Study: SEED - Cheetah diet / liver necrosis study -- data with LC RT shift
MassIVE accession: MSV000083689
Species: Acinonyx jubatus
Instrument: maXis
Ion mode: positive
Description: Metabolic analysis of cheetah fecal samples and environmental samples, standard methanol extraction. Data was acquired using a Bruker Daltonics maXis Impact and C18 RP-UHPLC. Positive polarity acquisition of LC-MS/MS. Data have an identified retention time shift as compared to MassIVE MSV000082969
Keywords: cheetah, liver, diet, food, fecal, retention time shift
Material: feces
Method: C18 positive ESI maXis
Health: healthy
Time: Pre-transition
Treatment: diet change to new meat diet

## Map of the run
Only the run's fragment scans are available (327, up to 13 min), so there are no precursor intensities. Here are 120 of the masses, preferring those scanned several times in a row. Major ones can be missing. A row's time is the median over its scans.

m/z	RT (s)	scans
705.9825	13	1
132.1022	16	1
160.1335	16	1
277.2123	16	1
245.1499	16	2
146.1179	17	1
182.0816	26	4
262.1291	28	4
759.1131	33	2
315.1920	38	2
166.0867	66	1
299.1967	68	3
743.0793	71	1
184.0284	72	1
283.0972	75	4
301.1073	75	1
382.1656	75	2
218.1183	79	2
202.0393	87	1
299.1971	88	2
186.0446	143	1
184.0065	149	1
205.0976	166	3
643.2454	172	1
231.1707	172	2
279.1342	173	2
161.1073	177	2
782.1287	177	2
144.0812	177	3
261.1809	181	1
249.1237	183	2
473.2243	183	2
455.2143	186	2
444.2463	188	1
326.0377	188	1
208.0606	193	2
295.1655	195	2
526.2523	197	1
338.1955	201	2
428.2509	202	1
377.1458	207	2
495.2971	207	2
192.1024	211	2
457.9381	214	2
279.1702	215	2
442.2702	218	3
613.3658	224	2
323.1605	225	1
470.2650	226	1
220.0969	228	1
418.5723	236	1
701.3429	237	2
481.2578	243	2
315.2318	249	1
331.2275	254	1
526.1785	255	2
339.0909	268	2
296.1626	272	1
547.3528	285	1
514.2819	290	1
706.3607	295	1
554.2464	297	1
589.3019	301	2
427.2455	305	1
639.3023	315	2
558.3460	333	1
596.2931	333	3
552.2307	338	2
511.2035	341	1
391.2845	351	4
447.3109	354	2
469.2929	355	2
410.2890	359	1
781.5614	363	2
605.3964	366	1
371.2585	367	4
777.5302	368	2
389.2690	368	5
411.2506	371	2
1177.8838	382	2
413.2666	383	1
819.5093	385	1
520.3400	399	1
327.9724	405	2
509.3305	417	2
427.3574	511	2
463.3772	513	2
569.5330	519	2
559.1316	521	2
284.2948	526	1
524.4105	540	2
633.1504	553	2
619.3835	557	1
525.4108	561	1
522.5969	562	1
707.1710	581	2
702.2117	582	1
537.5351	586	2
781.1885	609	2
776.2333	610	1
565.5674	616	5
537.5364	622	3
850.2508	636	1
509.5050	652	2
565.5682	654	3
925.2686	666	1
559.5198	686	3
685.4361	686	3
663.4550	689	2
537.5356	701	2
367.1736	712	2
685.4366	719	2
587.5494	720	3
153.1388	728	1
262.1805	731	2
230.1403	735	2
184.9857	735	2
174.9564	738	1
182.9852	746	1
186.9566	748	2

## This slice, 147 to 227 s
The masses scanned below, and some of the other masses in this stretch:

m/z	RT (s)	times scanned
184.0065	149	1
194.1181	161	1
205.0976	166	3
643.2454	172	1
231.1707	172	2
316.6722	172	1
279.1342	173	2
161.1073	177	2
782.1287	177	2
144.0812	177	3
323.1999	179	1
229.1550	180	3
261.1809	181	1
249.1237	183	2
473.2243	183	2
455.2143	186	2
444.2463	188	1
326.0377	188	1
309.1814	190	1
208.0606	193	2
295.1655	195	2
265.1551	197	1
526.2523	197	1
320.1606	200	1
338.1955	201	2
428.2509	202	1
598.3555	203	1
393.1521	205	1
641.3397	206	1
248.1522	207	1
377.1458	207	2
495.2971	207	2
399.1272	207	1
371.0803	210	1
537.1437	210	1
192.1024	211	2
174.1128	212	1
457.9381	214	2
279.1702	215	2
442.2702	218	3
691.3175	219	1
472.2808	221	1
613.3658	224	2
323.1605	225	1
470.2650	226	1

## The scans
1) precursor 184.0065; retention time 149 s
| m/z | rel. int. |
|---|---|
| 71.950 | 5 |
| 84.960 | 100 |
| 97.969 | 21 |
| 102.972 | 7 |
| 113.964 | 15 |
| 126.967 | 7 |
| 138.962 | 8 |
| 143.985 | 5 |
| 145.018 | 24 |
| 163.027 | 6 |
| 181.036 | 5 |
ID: Likely inorganic or metal-containing ion. Estimated probability 0.80.

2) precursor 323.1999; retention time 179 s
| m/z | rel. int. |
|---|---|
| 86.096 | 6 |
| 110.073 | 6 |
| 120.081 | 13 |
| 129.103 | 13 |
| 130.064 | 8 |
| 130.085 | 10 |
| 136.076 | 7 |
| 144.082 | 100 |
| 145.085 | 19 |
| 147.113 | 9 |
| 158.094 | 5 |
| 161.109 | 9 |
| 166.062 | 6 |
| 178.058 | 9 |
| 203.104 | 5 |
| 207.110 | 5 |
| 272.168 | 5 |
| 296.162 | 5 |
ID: By mass alone: 147.113 C6H15N2O2+, 144.082 C10H10N+, 129.103 C6H13N2O+, 120.081 C8H10N+, 86.096 C5H12N+. Formula: undetermined. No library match.

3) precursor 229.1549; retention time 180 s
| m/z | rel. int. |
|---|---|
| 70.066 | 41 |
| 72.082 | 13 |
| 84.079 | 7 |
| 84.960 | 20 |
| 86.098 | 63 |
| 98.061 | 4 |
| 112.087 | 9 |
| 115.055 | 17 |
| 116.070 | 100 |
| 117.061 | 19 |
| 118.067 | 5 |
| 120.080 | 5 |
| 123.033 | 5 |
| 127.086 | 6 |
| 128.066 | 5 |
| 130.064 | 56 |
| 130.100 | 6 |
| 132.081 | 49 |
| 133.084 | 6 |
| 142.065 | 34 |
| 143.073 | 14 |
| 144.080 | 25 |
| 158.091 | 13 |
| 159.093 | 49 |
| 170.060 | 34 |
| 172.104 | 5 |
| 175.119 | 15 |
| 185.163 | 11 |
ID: C11H21N2O3+; most likely C11H20N2O3 as [M+H]+. No structure assigned. Estimated probability 0.89. Class: Carboxylic acids and derivatives.
Structure candidates for C11H20N2O3 [M+H]+, most likely first: H-Ile-Pro-OH, CCC(C)C(N)C(=O)N1CCCC1C(=O)O: 0.24; Leucylproline, CC(C)CC(N)C(=O)N1CCCC1C(=O)O: 0.22; other: 0.54
Annotated peaks: 70.066 C4H8N+; 72.082 C4H10N+; 98.061 C5H8NO+; 115.055 C9H7+; 116.070 C5H10NO2+; 127.086 C6H11N2O+; 132.081 C9H10N+; 143.073 C10H9N+•; 144.080 C10H10N+; 159.093 C10H11N2+

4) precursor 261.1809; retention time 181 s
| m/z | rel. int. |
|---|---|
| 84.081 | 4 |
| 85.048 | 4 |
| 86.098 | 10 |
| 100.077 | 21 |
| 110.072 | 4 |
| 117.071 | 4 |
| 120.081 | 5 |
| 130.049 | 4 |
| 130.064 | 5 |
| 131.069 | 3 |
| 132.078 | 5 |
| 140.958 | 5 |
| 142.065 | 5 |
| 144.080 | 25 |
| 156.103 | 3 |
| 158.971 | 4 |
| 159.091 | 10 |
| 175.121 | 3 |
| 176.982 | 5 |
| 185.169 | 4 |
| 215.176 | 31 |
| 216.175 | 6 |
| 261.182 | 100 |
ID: Best ion formula, uncertain: C12H25N2O4+. A better scan would help confirm this. Estimated probability 0.90.
Annotated peaks: 84.081 C5H10N+; 100.077 C5H10NO+; 117.071 C9H9+; 120.081 C8H10N+; 142.065 C10H8N+; 159.091 C10H11N2+; 215.176 C11H23N2O2+; 261.182 precursor

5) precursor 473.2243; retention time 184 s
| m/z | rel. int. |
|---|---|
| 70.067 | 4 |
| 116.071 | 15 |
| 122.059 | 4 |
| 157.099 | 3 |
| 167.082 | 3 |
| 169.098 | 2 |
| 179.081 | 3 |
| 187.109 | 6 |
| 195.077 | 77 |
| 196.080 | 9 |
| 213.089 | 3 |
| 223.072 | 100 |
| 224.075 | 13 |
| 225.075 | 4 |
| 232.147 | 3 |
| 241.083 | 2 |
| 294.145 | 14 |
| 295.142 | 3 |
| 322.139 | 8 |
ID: Best ion formula, uncertain: C20H33N4O9+. Another ion of the same compound would help confirm this. Estimated probability 0.66.
Annotated peaks: 116.071 C5H10NO2+; 187.109 C8H15N2O3+; 195.077 C9H11N2O3+; 223.072 C10H11N2O4+; 294.145 C14H20N3O4+; 322.139 C15H20N3O5+

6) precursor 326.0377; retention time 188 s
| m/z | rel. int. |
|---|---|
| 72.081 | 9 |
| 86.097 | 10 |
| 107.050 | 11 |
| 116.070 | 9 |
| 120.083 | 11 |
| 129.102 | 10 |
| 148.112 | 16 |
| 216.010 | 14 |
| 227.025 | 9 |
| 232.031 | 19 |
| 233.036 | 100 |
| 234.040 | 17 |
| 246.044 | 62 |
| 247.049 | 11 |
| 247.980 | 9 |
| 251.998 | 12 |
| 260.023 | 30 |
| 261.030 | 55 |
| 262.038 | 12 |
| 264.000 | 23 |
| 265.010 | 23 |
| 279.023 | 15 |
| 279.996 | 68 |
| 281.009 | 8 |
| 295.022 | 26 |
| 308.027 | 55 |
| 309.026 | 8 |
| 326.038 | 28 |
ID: [M+H]+ of C11H11N5O3S2, probably Urothion, CSc1c(C(O)CO)sc2nc3nc(N)[nH]c(=O)c3nc12. Estimated probability 0.76.
Structure candidates for C11H11N5O3S2 [M+H]+, most likely first: Urothion, CSc1c(C(O)CO)sc2nc3nc(N)[nH]c(=O)c3nc12: 0.76; other: 0.24
Annotated peaks: 107.050 C7H7O+; 227.025 C7H7N4O3S+; 233.036 C9H7N5OS+•; 246.044 C10H8N5OS+; 260.023 C10H6N5O2S+; 279.996 C9H6N5O2S2+; 308.027 C11H10N5O2S2+; 326.038 precursor

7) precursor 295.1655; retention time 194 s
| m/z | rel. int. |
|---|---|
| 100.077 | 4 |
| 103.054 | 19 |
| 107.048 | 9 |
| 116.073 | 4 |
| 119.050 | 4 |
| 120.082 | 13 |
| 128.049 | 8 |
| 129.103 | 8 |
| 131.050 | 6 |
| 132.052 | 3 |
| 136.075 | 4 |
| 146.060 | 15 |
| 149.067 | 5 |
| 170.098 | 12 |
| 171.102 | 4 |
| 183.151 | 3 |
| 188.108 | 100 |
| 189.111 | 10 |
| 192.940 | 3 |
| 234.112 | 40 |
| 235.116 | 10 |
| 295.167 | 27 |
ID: Tentatively H-Tyr-Leu-OH, CC(C)CC(NC(=O)C(N)Cc1ccc(O)cc1)C(=O)O or a related isomer (C15H22N2O4, [M+H]+). Estimated probability 0.52. Class: Carboxylic acids and derivatives. A better scan would help confirm this.
Annotated peaks: 103.054 C8H7+; 107.048 C7H7O+; 120.082 C8H10N+; 128.049 C9H6N+; 129.103 C6H13N2O+; 131.050 C9H7O+; 146.060 C9H8NO+; 188.108 C12H14NO+; 234.112 C13H16NO3+; 295.167 precursor

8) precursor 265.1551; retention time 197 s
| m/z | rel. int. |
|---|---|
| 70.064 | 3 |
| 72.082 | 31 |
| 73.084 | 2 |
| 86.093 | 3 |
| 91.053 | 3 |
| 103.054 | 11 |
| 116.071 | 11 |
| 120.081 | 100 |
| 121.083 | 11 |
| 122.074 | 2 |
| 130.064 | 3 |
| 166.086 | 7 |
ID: Likely Phenylalanylvaline, CC(C)C(NC(=O)C(N)Cc1ccccc1)C(=O)O or a close isomer (C14H20N2O3, [M+H]+). Estimated probability 0.76. Class: Carboxylic acids and derivatives.
Annotated peaks: 72.082 C4H10N+; 103.054 C8H7+; 116.071 C5H10NO2+; 120.081 C8H10N+

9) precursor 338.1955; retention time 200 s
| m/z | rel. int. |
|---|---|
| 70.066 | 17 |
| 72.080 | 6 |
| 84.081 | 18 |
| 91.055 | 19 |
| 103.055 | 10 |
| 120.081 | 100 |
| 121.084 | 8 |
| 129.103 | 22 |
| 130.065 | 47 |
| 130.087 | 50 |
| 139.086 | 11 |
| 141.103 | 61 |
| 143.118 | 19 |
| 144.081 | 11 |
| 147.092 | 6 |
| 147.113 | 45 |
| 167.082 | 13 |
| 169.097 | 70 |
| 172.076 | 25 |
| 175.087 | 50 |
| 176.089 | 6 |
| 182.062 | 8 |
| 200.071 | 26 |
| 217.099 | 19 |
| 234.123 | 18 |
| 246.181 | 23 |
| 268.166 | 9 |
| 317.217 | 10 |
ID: By mass alone: 147.113 C6H15N2O2+, 147.092 C9H11N2+, 144.081 C10H10N+, 143.118 C7H15N2O+, 141.103 C7H13N2O+, 130.087 C6H12NO2+, 130.065 C9H8N+, 129.103 C6H13N2O+, 120.081 C8H10N+, 103.055 C8H7+, 91.055 C7H7+, 84.081 C5H10N+, 72.080 C4H10N+, 70.066 C4H8N+. Formula candidates: C14H24N7O3+ 0.12. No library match.

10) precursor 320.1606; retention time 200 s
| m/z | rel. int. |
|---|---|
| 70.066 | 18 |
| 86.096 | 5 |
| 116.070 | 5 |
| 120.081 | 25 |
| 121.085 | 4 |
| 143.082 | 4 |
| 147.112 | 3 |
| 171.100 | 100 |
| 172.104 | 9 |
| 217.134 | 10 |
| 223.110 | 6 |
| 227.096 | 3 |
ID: Tentatively Pro-Phe-Gly, O=C(O)CNC(=O)C(Cc1ccccc1)NC(=O)C1CCCN1 or a related isomer (C16H21N3O4, [M+H]+). Estimated probability 0.61. Class: Polypeptides.
Annotated peaks: 70.066 C4H8N+; 86.096 C5H12N+; 120.081 C8H10N+; 217.134 C13H17N2O+

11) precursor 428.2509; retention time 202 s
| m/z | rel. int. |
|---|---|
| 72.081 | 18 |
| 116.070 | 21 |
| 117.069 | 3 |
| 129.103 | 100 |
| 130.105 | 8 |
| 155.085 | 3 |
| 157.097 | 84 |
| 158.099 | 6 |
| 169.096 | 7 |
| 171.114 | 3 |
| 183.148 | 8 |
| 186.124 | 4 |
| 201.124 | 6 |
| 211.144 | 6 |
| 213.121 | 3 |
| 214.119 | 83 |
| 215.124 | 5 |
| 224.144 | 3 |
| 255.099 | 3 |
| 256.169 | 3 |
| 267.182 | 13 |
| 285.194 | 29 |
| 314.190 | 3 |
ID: Tentatively CC(C)C(NC(=O)CN)C(=O)NCC(=O)NC(C(=O)N1CCCC1C(=O)O)C(C)C or a related isomer (C19H33N5O6, [M+H]+). Estimated probability 0.61. Class: Polypeptides.
Annotated peaks: 72.081 C4H10N+; 116.070 C5H10NO2+; 129.103 C6H13N2O+; 157.097 C7H13N2O2+; 186.124 C8H16N3O2+; 201.124 C9H17N2O3+; 211.144 C11H19N2O2+; 214.119 C9H16N3O3+

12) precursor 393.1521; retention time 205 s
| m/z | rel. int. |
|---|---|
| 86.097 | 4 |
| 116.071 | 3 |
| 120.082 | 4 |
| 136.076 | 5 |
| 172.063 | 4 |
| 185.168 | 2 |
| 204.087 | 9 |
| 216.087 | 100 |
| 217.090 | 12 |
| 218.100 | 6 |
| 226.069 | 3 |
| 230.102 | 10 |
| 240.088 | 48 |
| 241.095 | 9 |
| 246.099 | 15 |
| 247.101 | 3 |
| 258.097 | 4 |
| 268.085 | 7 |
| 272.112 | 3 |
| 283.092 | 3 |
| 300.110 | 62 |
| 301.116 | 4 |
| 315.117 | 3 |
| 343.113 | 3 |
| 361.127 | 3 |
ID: Tentatively COC(=O)NC(C(=O)OC)C(O)Cc1c(C)nc2n(C)c3nc[nH]c3c(=O)n12 (C16H20N6O6, [M+H]+). Estimated probability 0.65. Class: Carboxylic acids and derivatives.
Structure candidates for C16H20N6O6 [M+H]+, most likely first: COC(=O)NC(C(=O)OC)C(O)Cc1c(C)nc2n(C)c3nc[nH]c3c(=O)n12: 0.65; COC(=O)NC(CC(O)c1c(C)nc2n(C)c3nc[nH]c3c(=O)n12)C(=O)OC (in silico): 0.03; other: 0.32
Annotated peaks: 120.082 C8H10N+; 136.076 C8H10NO+; 230.102 C10H16NO5+; 246.099 C11H12N5O2+; 300.110 C14H14N5O3+

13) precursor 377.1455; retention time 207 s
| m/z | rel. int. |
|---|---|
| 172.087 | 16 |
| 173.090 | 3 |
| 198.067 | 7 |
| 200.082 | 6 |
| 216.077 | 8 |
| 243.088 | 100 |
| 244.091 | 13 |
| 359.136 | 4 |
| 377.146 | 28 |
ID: [M+H]+, C17H20N4O6, Cc1cc2nc3c(=O)[nH]c(=O)nc-3n(CC(O)C(O)C(O)CO)c2cc1C, Riboflavin [level 2]. Class: Organoheterocyclic compounds / Pteridines and derivatives.
Annotated peaks: 172.087 C10H10N3+; 198.067 C11H8N3O+; 200.082 C11H10N3O+; 359.136 C17H19N4O5+; 377.146 precursor

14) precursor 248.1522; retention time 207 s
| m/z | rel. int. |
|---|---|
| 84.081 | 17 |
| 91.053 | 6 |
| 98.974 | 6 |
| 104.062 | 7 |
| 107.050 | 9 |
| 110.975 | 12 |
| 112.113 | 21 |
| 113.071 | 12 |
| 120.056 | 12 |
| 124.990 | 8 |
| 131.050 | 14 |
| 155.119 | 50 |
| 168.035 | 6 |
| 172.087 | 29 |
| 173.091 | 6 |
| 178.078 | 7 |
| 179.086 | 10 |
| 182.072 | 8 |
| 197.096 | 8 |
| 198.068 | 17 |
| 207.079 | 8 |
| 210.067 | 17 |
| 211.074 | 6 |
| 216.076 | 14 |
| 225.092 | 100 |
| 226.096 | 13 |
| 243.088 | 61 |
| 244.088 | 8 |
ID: By mass alone: 172.087 C10H10N3+, 155.119 C8H15N2O+, 113.071 C5H9N2O+, 112.113 C7H14N+, 84.081 C5H10N+. Formula: undetermined. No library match.

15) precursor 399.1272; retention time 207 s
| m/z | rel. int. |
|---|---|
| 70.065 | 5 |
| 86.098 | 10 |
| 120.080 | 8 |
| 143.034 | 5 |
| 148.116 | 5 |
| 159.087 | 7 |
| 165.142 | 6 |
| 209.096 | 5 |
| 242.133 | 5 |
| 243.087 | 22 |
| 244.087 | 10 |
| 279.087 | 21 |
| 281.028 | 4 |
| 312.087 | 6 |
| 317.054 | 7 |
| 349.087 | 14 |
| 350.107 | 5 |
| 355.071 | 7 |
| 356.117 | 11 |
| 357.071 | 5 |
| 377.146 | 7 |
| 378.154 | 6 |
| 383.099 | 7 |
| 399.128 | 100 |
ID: Elutes with scan 13, and together they fit one molecule, C17H20N4O6, as [M+H]+ there and [M+Na]+ here. Tentatively Riboflavin, Cc1cc2nc3c(=O)[nH]c(=O)nc-3n(CC(O)C(O)C(O)CO)c2cc1C (C17H20N4O6, [M+Na]+). Estimated probability 0.64. Class: Pteridines and derivatives.
Structure candidates for C17H20N4O6 [M+Na]+, most likely first: Riboflavin, Cc1cc2nc3c(=O)[nH]c(=O)nc-3n(CC(O)C(O)C(O)CO)c2cc1C: 0.64; other: 0.36
Annotated peaks: 70.065 C4H8N+; 120.080 C6H11NNa+; 159.087 C5H11N4O2+; 209.096 C15H13O+; 281.028 C11H6N4NaO4+; 383.099 C16H16N4NaO6+; 399.128 precursor

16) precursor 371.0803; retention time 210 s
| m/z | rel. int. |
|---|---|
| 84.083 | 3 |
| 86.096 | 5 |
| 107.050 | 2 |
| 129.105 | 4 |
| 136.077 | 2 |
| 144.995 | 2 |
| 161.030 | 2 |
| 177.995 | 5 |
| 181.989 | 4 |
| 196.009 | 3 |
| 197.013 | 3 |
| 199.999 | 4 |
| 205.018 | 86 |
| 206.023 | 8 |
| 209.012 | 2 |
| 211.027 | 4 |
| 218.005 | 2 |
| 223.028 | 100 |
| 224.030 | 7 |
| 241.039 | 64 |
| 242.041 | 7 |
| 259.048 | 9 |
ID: Best ion formula, uncertain: C19H16ClN2O4+. A better scan would help confirm this. Estimated probability 0.69.

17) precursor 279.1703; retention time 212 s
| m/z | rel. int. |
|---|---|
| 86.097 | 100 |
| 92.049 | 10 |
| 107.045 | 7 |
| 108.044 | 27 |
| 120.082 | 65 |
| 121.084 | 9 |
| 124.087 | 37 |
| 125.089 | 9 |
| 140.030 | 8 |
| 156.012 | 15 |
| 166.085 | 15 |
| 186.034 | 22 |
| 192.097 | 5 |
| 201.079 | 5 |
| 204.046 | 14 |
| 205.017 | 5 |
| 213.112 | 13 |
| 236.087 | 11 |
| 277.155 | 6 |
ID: Tentatively H-Ile-Phe, CCC(C)C(N)C(=O)NC(Cc1ccccc1)C(=O)O or a related isomer (C15H22N2O3, [M+H]+). Estimated probability 0.56. Class: Carboxylic acids and derivatives.
Structure candidates for C15H22N2O3 [M+H]+, most likely first: H-Ile-Phe, CCC(C)C(N)C(=O)NC(Cc1ccccc1)C(=O)O: 0.27; H-Leu-Phe-OH, CC(C)CC(N)C(=O)NC(Cc1ccccc1)C(=O)O: 0.07; other: 0.66
Annotated peaks: 86.097 C5H12N+; 92.049 C6H6N+; 107.045 C2H7N2O3+; 108.044 C6H6NO+; 120.082 C8H10N+

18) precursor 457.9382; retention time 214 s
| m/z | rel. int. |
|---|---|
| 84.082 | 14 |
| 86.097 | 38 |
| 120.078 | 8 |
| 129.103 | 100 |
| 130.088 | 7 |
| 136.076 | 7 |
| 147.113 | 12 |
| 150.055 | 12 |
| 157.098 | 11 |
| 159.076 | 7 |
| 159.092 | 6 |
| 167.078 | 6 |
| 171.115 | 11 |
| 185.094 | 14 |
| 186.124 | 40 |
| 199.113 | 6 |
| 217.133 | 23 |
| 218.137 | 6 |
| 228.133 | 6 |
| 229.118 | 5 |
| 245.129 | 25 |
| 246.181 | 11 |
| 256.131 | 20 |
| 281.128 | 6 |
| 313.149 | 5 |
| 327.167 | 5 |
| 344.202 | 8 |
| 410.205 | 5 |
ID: By mass alone: 159.092 C10H11N2+, 147.113 C6H15N2O2+, 136.076 C8H10NO+, 129.103 C6H13N2O+, 86.097 C5H12N+, 84.082 C5H10N+. Formula: undetermined. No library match.

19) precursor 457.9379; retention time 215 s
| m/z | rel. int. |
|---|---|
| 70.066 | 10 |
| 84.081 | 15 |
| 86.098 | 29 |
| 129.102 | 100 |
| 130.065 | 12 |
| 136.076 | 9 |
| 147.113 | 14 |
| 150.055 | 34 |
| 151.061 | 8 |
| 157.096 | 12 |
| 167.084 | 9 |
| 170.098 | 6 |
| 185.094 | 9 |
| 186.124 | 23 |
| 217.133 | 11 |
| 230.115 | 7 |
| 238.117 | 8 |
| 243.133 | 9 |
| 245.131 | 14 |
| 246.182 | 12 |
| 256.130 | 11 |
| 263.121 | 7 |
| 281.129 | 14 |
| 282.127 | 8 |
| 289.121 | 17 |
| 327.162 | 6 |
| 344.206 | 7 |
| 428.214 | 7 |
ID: By mass alone: 170.098 C12H12N+, 147.113 C6H15N2O2+, 130.065 C9H8N+, 84.081 C5H10N+, 70.066 C4H8N+. Formula: undetermined. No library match.

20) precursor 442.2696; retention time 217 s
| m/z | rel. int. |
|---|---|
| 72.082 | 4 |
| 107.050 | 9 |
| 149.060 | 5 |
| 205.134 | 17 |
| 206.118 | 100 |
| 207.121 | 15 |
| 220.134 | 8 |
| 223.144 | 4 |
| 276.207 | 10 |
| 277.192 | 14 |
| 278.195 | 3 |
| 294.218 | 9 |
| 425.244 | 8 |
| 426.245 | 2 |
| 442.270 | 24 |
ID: C25H36N3O4+; most likely C25H35N3O4 as [M+H]+. No structure assigned. Estimated probability 0.88. Class: Phenols.
Structure candidates for C25H35N3O4 [M+H]+, most likely first: NCCCCN(CCCNC(=O)CCc1ccc(O)cc1)C(=O)CCc1ccc(O)cc1 (in silico): 0.11; O=C(CCc1ccc(O)cc1)NCCCCNCCCNC(=O)CCc1ccc(O)cc1 (in silico): 0.05; other: 0.84
Annotated peaks: 107.050 C7H7O+; 149.060 C9H9O2+; 205.134 C12H17N2O+; 206.118 C12H16NO2+; 220.134 C13H18NO2+; 223.144 C12H19N2O2+; 276.207 C16H26N3O+; 277.192 C16H25N2O2+; 294.218 C16H28N3O2+; 425.244 C25H33N2O4+; 442.270 precursor

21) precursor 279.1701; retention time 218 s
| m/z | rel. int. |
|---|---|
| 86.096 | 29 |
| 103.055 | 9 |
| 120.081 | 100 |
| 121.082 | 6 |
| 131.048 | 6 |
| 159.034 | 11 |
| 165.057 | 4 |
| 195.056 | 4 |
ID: Tentatively H-Phe-Leu-OH, CC(C)CC(NC(=O)C(N)Cc1ccccc1)C(=O)O or a related isomer (C15H22N2O3, [M+H]+). Estimated probability 0.54. Class: Carboxylic acids and derivatives.
Annotated peaks: 86.096 C5H12N+; 103.055 C8H7+; 120.081 C8H10N+

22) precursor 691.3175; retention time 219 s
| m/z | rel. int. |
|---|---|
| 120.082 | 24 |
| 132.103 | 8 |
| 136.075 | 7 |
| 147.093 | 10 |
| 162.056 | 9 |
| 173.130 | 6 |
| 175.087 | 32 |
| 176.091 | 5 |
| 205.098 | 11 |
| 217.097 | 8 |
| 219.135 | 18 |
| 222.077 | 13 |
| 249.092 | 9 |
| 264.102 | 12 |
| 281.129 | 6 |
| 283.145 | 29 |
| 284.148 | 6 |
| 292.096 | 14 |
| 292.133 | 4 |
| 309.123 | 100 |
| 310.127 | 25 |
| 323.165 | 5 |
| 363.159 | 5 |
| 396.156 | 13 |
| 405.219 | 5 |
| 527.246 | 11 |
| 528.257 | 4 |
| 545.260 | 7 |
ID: Best ion formula, uncertain: C33H47N4O12+. Estimated probability 0.71.
Annotated peaks: 120.082 C8H10N+; 132.103 C6H14NO2+; 136.075 C8H10NO+; 147.093 C9H11N2+; 162.056 C9H8NO2+; 175.087 C10H11N2O+; 205.098 C11H13N2O2+; 217.097 C12H13N2O2+; 219.135 C9H19N2O4+; 222.077 C11H12NO4+; 249.092 C17H13O2+; 264.102 C17H14NO2+; 281.129 C17H17N2O2+; 283.145 C17H19N2O2+; 292.096 C18H14NO3+; 292.133 C19H18NO2+; 309.123 C18H17N2O3+; 323.165 C21H23O3+; 396.156 C21H22N3O5+; 527.246 C24H37N3O10+•; 528.257 C24H38N3O10+

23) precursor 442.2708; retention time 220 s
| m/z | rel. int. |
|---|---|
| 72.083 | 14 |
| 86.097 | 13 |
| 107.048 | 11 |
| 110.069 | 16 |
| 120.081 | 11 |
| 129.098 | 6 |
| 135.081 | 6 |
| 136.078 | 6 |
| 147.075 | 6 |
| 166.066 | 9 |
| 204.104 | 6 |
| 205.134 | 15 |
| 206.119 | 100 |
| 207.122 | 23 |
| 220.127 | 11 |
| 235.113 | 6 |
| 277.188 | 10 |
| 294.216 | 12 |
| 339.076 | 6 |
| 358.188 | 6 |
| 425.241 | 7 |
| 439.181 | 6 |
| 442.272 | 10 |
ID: C25H36N3O4+; most likely C25H35N3O4 as [M+H]+. No structure assigned. Estimated probability 0.86. Class: Phenols. A better scan would help confirm this.
Structure candidates for C25H35N3O4 [M+H]+, most likely first: NCCCCN(CCCNC(=O)CCc1ccc(O)cc1)C(=O)CCc1ccc(O)cc1 (in silico): 0.15; O=C(CCc1ccc(O)cc1)NCCCCNCCCNC(=O)CCc1ccc(O)cc1 (in silico): 0.05; other: 0.80
Annotated peaks: 86.097 C5H12N+; 107.048 C7H7O+; 120.081 C8H10N+; 135.081 C9H11O+; 166.066 C12H8N+; 205.134 C12H17N2O+; 206.119 C12H16NO2+; 235.113 C17H15O+; 442.272 precursor

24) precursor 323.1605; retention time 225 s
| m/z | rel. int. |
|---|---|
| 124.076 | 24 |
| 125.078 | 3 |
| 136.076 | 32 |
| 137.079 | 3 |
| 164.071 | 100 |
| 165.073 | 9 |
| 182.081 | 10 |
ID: Best ion formula, uncertain: C16H23N2O5+. Estimated probability 0.51.
Annotated peaks: 124.076 C7H10NO+; 136.076 C8H10NO+; 164.071 C9H10NO2+; 182.081 C9H12NO3+

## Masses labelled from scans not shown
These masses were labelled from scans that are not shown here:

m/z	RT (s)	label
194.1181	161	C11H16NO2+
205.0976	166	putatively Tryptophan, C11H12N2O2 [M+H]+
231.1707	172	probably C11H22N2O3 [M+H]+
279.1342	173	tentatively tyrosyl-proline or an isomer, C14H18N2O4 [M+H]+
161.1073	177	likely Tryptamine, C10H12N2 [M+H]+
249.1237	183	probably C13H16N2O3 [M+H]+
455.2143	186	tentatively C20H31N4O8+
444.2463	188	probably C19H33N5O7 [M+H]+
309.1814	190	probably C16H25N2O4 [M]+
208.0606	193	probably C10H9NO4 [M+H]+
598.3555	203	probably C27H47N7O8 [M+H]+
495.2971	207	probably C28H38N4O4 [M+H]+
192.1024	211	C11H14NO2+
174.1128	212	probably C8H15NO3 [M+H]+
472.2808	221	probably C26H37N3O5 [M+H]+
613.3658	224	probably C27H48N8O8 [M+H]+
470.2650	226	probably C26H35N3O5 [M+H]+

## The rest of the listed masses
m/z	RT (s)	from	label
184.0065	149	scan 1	probably an inorganic or metal-containing ion
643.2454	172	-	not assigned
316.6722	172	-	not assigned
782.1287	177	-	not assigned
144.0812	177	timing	probably [M+H-NH3]+ of the molecule that gives 161.1073 (likely Tryptamine)
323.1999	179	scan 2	not assigned
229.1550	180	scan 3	probably C11H20N2O3 [M+H]+
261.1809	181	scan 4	tentatively C12H25N2O4+
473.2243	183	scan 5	tentatively C20H33N4O9+
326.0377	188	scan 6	likely Urothion, C11H11N5O3S2 [M+H]+
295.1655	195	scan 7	tentatively H-Tyr-Leu-OH or an isomer, C15H22N2O4 [M+H]+
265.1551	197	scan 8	likely Phenylalanylvaline or an isomer, C14H20N2O3 [M+H]+
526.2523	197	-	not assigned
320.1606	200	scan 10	tentatively Pro-Phe-Gly or an isomer, C16H21N3O4 [M+H]+
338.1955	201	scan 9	not assigned
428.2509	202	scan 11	tentatively CC(C)C(NC(=O)CN)C(=O)NCC(=O)NC(C(=O)N1CCCC1C(=O)O)C(C)C or an isomer, C19H33N5O6 [M+H]+
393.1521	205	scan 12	tentatively COC(=O)NC(C(=O)OC)C(O)Cc1c(C)nc2n(C)c3nc[nH]c3c(=O)n12, C16H20N6O6 [M+H]+
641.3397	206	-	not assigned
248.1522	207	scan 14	not assigned
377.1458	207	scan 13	putatively Riboflavin, C17H20N4O6 [M+H]+
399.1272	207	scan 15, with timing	probably [M+Na]+ of the molecule that gives 377.1458 (putatively Riboflavin)
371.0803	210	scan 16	tentatively C19H16ClN2O4+
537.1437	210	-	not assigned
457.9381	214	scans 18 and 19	not assigned
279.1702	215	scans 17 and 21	tentatively H-Ile-Phe or an isomer, C15H22N2O3 [M+H]+
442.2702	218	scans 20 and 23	probably C25H35N3O4 [M+H]+
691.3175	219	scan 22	tentatively C33H47N4O12+
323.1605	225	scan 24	tentatively C16H23N2O5+

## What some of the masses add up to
- At 177 s, 2 masses probably come from one molecule, likely Tryptamine (C10H12N2): 161.1073 [M+H]+ and 144.0812 [M+H-NH3]+.
- At 207 s, 2 masses probably come from one molecule, putatively Riboflavin (C17H20N4O6): 377.1458 [M+H]+ and 399.1272 [M+Na]+.